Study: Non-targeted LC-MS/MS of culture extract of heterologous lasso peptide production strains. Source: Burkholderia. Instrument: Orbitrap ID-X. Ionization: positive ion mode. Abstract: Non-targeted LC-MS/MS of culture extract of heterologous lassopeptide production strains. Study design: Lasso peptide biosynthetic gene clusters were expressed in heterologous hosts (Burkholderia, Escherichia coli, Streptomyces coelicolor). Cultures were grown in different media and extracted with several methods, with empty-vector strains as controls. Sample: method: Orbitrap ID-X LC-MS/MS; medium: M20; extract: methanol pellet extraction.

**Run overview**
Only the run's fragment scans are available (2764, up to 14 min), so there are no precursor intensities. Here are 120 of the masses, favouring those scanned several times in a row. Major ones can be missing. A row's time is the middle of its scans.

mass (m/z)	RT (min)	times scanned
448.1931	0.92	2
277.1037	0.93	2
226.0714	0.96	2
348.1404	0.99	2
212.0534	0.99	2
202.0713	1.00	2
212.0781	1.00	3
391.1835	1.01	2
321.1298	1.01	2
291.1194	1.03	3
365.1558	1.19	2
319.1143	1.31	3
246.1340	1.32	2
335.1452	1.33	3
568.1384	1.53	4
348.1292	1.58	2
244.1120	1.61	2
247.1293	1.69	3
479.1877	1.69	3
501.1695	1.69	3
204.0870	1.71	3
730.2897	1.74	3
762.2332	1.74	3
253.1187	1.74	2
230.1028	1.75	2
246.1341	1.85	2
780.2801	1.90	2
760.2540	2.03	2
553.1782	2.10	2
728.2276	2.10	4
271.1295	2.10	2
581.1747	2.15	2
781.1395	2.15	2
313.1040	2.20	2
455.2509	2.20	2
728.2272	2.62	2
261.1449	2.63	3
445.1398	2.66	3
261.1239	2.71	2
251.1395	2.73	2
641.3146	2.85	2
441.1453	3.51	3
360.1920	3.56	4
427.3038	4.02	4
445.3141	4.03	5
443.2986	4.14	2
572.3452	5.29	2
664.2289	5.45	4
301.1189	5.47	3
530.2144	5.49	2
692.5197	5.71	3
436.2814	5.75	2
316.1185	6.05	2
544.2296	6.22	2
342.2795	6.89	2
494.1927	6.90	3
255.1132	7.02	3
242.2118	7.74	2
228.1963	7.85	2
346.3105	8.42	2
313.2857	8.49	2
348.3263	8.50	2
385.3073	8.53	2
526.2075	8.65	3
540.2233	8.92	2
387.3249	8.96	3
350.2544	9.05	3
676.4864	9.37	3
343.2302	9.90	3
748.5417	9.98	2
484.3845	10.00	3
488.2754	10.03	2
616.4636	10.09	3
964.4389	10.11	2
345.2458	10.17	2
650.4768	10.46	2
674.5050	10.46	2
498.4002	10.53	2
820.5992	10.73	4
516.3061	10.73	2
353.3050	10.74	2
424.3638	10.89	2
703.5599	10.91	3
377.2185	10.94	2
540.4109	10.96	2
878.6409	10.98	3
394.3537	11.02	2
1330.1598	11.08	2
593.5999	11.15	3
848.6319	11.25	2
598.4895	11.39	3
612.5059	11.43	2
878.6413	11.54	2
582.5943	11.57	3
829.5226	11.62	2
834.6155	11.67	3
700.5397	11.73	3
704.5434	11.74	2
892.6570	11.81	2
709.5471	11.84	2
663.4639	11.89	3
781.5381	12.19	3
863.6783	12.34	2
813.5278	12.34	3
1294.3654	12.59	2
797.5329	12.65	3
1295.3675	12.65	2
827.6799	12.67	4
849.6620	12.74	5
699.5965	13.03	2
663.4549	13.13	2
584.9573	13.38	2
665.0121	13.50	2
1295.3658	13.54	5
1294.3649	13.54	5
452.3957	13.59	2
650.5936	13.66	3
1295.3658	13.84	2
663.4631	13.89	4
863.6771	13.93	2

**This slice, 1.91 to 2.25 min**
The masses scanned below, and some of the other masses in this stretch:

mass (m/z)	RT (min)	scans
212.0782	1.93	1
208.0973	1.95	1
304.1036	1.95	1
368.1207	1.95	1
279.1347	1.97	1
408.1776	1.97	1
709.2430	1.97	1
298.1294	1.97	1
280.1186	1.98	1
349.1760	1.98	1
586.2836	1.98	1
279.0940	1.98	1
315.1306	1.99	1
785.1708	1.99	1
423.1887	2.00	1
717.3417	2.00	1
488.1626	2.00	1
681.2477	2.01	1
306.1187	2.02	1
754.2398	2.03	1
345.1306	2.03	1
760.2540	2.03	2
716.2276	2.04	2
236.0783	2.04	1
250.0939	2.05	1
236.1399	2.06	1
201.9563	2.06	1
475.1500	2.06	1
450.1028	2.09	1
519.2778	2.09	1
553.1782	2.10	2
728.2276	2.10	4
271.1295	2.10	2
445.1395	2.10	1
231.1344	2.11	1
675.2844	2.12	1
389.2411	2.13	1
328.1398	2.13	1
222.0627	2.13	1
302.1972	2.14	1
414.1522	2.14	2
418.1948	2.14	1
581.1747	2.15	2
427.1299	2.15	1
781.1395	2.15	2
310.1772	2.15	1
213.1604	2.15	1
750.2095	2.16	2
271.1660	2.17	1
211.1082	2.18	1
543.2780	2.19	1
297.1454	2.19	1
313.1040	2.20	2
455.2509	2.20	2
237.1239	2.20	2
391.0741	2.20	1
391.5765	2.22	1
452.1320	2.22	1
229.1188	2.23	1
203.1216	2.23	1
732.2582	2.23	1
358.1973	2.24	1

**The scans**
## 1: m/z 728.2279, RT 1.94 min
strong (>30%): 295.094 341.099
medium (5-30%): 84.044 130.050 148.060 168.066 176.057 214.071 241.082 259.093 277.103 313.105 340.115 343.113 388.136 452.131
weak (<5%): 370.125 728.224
Peaks explained: 313.105 C14H13N6O3+, 295.094 C14H11N6O2+. Ion C30H34N9O13+, likely [M+H]+ of C30H33N9O13; structure open. Confidence 0.83.
Candidates for C30H33N9O13 [M+H]+, with the chance of each: 15% Nc1nc2ncc(CN(C=O)c3ccc(C(=O)NC(CCC(=O)NC(CCC(=O)NC(CCC(=O)O)C(=O)O)C(=O)O)C(=O)O)cc3)nc2c(=O)[nH]1 | 85% none of these

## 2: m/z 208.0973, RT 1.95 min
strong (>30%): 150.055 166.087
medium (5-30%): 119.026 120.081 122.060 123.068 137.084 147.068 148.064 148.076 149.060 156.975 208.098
The ion is C11H14NO3+. Confidence 1.00.

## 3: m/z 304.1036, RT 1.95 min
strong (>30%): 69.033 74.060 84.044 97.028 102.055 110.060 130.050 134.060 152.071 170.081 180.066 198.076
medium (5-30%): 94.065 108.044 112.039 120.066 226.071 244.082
Assigned product ions: 152.071 C8H10NO2+, 97.028 C5H5O2+, 74.060 C3H8NO+. Tentative composition C12H18NO8+. Confidence 0.83.

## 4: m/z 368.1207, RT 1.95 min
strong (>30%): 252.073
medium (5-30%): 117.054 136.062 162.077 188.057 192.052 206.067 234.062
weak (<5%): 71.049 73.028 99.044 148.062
Ion C14H18N5O7+, likely [M+H]+ of C14H17N5O7; structure open. Confidence 0.99.
Candidates for C14H17N5O7 [M+H]+, with the chance of each: 21% O=C(O)CC(Nc1ncnc2c1ncn2C1CC(O)C(CO)O1)C(=O)O (in silico) | 79% none of these

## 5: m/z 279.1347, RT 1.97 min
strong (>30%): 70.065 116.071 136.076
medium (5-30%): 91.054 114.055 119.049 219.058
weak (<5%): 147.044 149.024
Marker ions: 136.076 tyrosine immonium, 91.054 benzyl/tropylium, 70.065 pyrrolinium (proline/pyrrolidine immonium). Neutral formula C14H18N2O4 ([M+H]+); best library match tyrosyl-proline, SMILES NC(Cc1ccc(O)cc1)C(=O)N1CCCC1C(=O)O. Stereochemistry is not determined.

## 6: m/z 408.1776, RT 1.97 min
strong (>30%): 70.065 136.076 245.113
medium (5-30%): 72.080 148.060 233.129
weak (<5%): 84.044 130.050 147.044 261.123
Likely Tyr-Pro-Glu, NC(Cc1ccc(O)cc1)C(=O)N1CCCC1C(=O)NC(CCC(=O)O)C(=O)O or a close isomer (C19H25N3O7, [M+H]+). Confidence 0.77. Likely class: Polypeptides.

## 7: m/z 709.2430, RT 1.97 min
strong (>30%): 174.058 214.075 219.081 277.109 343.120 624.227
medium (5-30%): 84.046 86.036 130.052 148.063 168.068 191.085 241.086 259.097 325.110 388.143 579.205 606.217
Candidate ion formulas, none certain: C36H41N2O11S+ 0.10.

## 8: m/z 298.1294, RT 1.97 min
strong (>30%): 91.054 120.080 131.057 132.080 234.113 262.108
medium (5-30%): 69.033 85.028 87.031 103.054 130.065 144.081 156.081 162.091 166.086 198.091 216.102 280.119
Ion C14H20NO6+, likely [M+H]+ of C14H19NO6; structure open. Confidence 0.96.
Candidates for C14H19NO6 [M+H]+, with the chance of each: 28% O=C(O)C(Cc1ccccc1)NCC1(O)OCC(O)C1O | 5% O=CC(NC(Cc1ccccc1)C(=O)O)C(O)C(O)CO (in silico) | 3% O=C(O)C(Cc1ccccc1)N=CC(O)C(O)C(O)CO (in silico) | 64% none of these

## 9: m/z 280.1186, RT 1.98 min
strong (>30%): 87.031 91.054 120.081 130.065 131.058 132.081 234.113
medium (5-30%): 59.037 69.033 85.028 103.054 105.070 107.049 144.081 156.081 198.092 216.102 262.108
Elutes with scan 8, and together they fit one molecule, C14H19NO6, as [M+H]+ there and [M+H-H2O]+ here. So this ion is probably C14H18NO5+.

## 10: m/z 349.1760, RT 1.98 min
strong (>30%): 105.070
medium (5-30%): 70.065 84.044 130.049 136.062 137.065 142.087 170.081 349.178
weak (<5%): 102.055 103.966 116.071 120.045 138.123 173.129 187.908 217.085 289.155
Tentative composition C18H25N2O5+. Confidence 0.64.

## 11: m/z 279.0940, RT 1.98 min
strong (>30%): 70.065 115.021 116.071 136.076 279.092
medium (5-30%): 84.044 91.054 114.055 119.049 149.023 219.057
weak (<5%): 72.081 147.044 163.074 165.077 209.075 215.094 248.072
Candidate ion formulas, none certain: C8H15N4O7+ 0.23. Low-mass fragments fit 136.076 C8H10NO+, 116.071 C5H10NO2+, 114.055 C5H8NO2+, 91.054 C7H7+, 70.065 C4H8N+.

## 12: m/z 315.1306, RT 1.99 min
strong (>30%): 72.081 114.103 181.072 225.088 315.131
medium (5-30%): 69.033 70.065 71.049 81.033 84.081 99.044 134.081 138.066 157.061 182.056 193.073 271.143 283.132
Ion C12H19N4O6+, likely [M+H]+ of C12H18N4O6; structure open. Confidence 0.84.

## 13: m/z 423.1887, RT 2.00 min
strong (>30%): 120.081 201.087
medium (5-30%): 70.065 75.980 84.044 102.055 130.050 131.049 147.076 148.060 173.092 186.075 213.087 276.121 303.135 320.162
Ion C19H27N4O7+, likely [M+H]+ of C19H26N4O7; structure open. Confidence 0.99. Likely class: Polypeptides.

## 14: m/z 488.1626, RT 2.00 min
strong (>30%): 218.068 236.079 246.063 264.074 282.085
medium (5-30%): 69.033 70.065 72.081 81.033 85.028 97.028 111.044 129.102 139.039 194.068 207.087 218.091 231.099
Candidate ion formulas, none certain: C18H26N5O11+ 0.18. Low-mass fragments fit 129.102 C6H13N2O+, 97.028 C5H5O2+, 85.028 C4H5O2+, 81.033 C5H5O+, 70.065 C4H8N+.

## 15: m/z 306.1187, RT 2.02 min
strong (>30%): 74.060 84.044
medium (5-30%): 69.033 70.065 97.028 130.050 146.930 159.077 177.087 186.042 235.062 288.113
Ion C12H20NO8+, likely [M+H]+ of C12H19NO8; structure open. Confidence 0.72.

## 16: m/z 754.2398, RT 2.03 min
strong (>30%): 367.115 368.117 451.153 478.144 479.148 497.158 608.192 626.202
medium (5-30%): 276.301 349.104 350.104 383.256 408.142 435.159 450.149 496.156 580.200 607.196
Ion C30H37N9NaO13+, likely [M+Na]+ of C30H37N9O13; structure open. This scan alone may not settle the call. Confidence 0.70.
Candidates for C30H37N9O13 [M+Na]+, with the chance of each: 34% N=c1nc(O)c2c([nH]1)NCC(CNc1ccc(C(=O)NC(CCC(=O)NC(CCC(=O)NC(CCC(=O)O)C(=O)O)C(=O)O)C(=O)O)cc1)N2C=O | 66% none of these

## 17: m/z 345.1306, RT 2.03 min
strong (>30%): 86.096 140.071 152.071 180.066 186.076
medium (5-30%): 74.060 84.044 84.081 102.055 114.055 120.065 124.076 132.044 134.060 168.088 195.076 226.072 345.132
Tentative composition C14H21N2O8+. This ion alone may not settle the call. Confidence 0.60.

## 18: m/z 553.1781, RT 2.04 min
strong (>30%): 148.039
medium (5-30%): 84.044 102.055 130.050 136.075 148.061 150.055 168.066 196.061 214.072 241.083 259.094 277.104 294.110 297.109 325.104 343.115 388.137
Candidate ion formulas, none certain: C23H29N4O12+ 0.34. Low-mass fragments fit 168.066 C8H10NO3+, 148.061 C5H10NO4+, 130.050 C5H8NO3+, 102.055 C4H8NO2+, 84.044 C4H6NO+.

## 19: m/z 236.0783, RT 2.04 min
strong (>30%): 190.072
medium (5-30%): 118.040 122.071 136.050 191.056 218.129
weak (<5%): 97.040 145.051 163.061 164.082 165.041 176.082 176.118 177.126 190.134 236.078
Assigned product ions: 190.072 C8H8N5O+, 118.040 C6H4N3+. Ion C9H10N5O3+, likely [M+H]+ of C9H9N5O3; structure open. Confidence 0.88.

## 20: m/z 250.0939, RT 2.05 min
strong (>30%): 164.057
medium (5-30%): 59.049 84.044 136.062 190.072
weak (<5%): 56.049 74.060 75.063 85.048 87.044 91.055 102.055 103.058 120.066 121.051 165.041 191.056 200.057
Peaks explained: 190.072 C8H8N5O+, 164.057 C6H6N5O+, 59.049 C3H7O+. Ion C10H12N5O3+, likely [M+H]+ of C10H11N5O3; structure open. Confidence 0.90.

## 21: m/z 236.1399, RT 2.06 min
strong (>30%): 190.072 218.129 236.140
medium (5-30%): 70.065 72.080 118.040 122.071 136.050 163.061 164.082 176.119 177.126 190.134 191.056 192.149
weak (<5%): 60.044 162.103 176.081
Tentative composition C12H18N3O2+.

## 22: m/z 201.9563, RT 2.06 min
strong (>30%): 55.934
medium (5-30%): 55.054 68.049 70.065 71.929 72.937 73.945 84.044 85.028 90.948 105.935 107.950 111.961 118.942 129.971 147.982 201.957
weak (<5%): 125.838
Unassigned.

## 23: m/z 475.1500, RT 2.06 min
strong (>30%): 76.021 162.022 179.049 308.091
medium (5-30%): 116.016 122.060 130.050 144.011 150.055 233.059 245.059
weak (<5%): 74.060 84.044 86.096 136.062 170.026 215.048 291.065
Fragments: 308.091 C10H18N3O6S+, 162.022 C5H8NO3S+, 76.021 C2H6NS+. Tentative composition C18H27N4O9S+. Confidence 0.81.

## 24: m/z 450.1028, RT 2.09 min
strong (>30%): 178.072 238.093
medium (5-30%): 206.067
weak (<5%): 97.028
The ion is C14H21N5O10P+. Confidence 0.94.

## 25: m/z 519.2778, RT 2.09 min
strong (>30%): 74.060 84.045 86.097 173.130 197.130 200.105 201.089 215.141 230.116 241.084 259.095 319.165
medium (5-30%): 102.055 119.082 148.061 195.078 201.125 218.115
Low-mass fragments fit 102.055 C4H8NO2+, 86.097 C5H12N+, 84.045 C4H6NO+, 74.060 C3H8NO+.

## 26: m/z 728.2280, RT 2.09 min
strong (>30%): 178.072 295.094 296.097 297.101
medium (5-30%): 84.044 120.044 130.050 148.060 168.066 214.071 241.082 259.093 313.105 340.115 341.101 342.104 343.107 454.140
Tentative composition C30H34N9O13+. This scan alone may not settle the call. Confidence 0.73.
Candidates for C30H33N9O13 [M+H]+, with the chance of each: 10% Nc1nc2ncc(CN(C=O)c3ccc(C(=O)NC(CCC(=O)NC(CCC(=O)NC(CCC(=O)O)C(=O)O)C(=O)O)C(=O)O)cc3)nc2c(=O)[nH]1 | 90% none of these

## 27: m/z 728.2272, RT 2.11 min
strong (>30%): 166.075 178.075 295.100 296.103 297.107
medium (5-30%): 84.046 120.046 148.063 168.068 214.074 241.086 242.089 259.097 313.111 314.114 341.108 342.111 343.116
Tentative composition C30H34N9O13+. This scan alone may not settle the call. Confidence 0.67.
Candidates for C30H33N9O13 [M+H]+, with the chance of each: 10% Nc1nc2ncc(CN(C=O)c3ccc(C(=O)NC(CCC(=O)NC(CCC(=O)NC(CCC(=O)O)C(=O)O)C(=O)O)C(=O)O)cc3)nc2c(=O)[nH]1 | 90% none of these

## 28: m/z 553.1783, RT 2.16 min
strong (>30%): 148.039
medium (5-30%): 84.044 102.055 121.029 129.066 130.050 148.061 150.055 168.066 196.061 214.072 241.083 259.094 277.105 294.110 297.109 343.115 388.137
Candidate ion formulas, none certain: C23H29N4O12+ 0.21. Low-mass fragments fit 168.066 C8H10NO3+, 130.050 C5H8NO3+, 129.066 C5H9N2O2+, 102.055 C4H8NO2+, 84.044 C4H6NO+.

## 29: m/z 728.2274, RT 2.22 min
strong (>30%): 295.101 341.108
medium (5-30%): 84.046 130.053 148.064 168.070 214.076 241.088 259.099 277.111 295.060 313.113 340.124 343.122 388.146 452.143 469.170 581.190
Ion C30H34N9O13+, likely [M+H]+ of C30H33N9O13; structure open. Confidence 0.78. Likely class: Carboxylic acids and derivatives. This scan alone may not settle the call.
Candidates for C30H33N9O13 [M+H]+, with the chance of each: 11% Nc1nc2ncc(CN(C=O)c3ccc(C(=O)NC(CCC(=O)NC(CCC(=O)NC(CCC(=O)O)C(=O)O)C(=O)O)C(=O)O)cc3)nc2c(=O)[nH]1 | 89% none of these

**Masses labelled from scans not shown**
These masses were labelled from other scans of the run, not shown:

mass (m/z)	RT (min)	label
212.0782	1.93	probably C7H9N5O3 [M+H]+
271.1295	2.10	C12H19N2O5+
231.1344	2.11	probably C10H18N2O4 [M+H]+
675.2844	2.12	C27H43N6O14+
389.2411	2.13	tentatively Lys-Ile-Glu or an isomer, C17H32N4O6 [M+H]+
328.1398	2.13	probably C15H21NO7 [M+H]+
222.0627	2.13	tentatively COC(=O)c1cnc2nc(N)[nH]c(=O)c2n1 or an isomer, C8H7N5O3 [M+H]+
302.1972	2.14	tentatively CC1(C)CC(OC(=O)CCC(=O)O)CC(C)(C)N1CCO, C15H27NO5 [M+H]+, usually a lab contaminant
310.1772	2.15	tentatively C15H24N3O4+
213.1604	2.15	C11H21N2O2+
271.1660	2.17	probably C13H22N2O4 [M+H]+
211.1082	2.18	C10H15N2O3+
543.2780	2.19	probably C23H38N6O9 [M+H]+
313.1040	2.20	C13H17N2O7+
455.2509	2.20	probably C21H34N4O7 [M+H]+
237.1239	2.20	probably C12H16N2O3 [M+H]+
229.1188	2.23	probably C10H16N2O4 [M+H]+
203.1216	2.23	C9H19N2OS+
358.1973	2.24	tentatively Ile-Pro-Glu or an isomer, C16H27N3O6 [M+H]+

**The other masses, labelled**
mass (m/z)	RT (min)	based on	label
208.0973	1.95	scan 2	C11H14NO3+
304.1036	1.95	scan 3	tentatively C12H18NO8+
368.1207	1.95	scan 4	probably C14H17N5O7 [M+H]+
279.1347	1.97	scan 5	putatively tyrosyl-proline, C14H18N2O4 [M+H]+
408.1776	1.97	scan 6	likely Tyr-Pro-Glu or an isomer, C19H25N3O7 [M+H]+
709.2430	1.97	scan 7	no label
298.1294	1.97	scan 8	probably C14H19NO6 [M+H]+
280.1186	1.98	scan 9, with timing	probably [M+H-H2O]+ of the molecule that gives 298.1294 (C14H19NO6)
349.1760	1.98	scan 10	tentatively C18H25N2O5+
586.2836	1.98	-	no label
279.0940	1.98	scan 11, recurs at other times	no label (perhaps background, or a peak's tail)
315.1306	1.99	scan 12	probably C12H18N4O6 [M+H]+
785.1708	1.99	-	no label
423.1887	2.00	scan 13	probably C19H26N4O7 [M+H]+
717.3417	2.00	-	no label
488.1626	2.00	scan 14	no label
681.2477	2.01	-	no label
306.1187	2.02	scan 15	probably C12H19NO8 [M+H]+
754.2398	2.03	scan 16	probably C30H37N9O13 [M+Na]+
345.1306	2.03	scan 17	tentatively C14H21N2O8+
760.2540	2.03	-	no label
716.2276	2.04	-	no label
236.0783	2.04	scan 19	probably C9H9N5O3 [M+H]+
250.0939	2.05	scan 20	probably C10H11N5O3 [M+H]+
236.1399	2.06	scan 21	tentatively C12H18N3O2+
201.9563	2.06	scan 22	no label
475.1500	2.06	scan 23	tentatively C18H27N4O9S+
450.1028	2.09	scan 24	C14H21N5O10P+
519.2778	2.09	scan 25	no label
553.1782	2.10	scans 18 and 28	no label
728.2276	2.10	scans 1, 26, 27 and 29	probably C30H33N9O13 [M+H]+
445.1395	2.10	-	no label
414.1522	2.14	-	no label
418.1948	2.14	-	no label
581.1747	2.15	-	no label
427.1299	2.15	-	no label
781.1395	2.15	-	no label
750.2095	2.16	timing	probably [M+Na]+ of the molecule that gives 728.2276 (C30H33N9O13)
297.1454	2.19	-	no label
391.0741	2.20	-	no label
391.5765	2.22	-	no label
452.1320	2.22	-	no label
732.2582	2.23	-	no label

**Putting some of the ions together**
- At 1.97 min, 2 masses probably come from one molecule, C14H19NO6: 298.1294 [M+H]+ and 280.1186 [M+H-H2O]+.
- At 2.10 min, 2 masses probably come from one molecule, C30H33N9O13: 728.2276 [M+H]+ and 750.2095 [M+Na]+.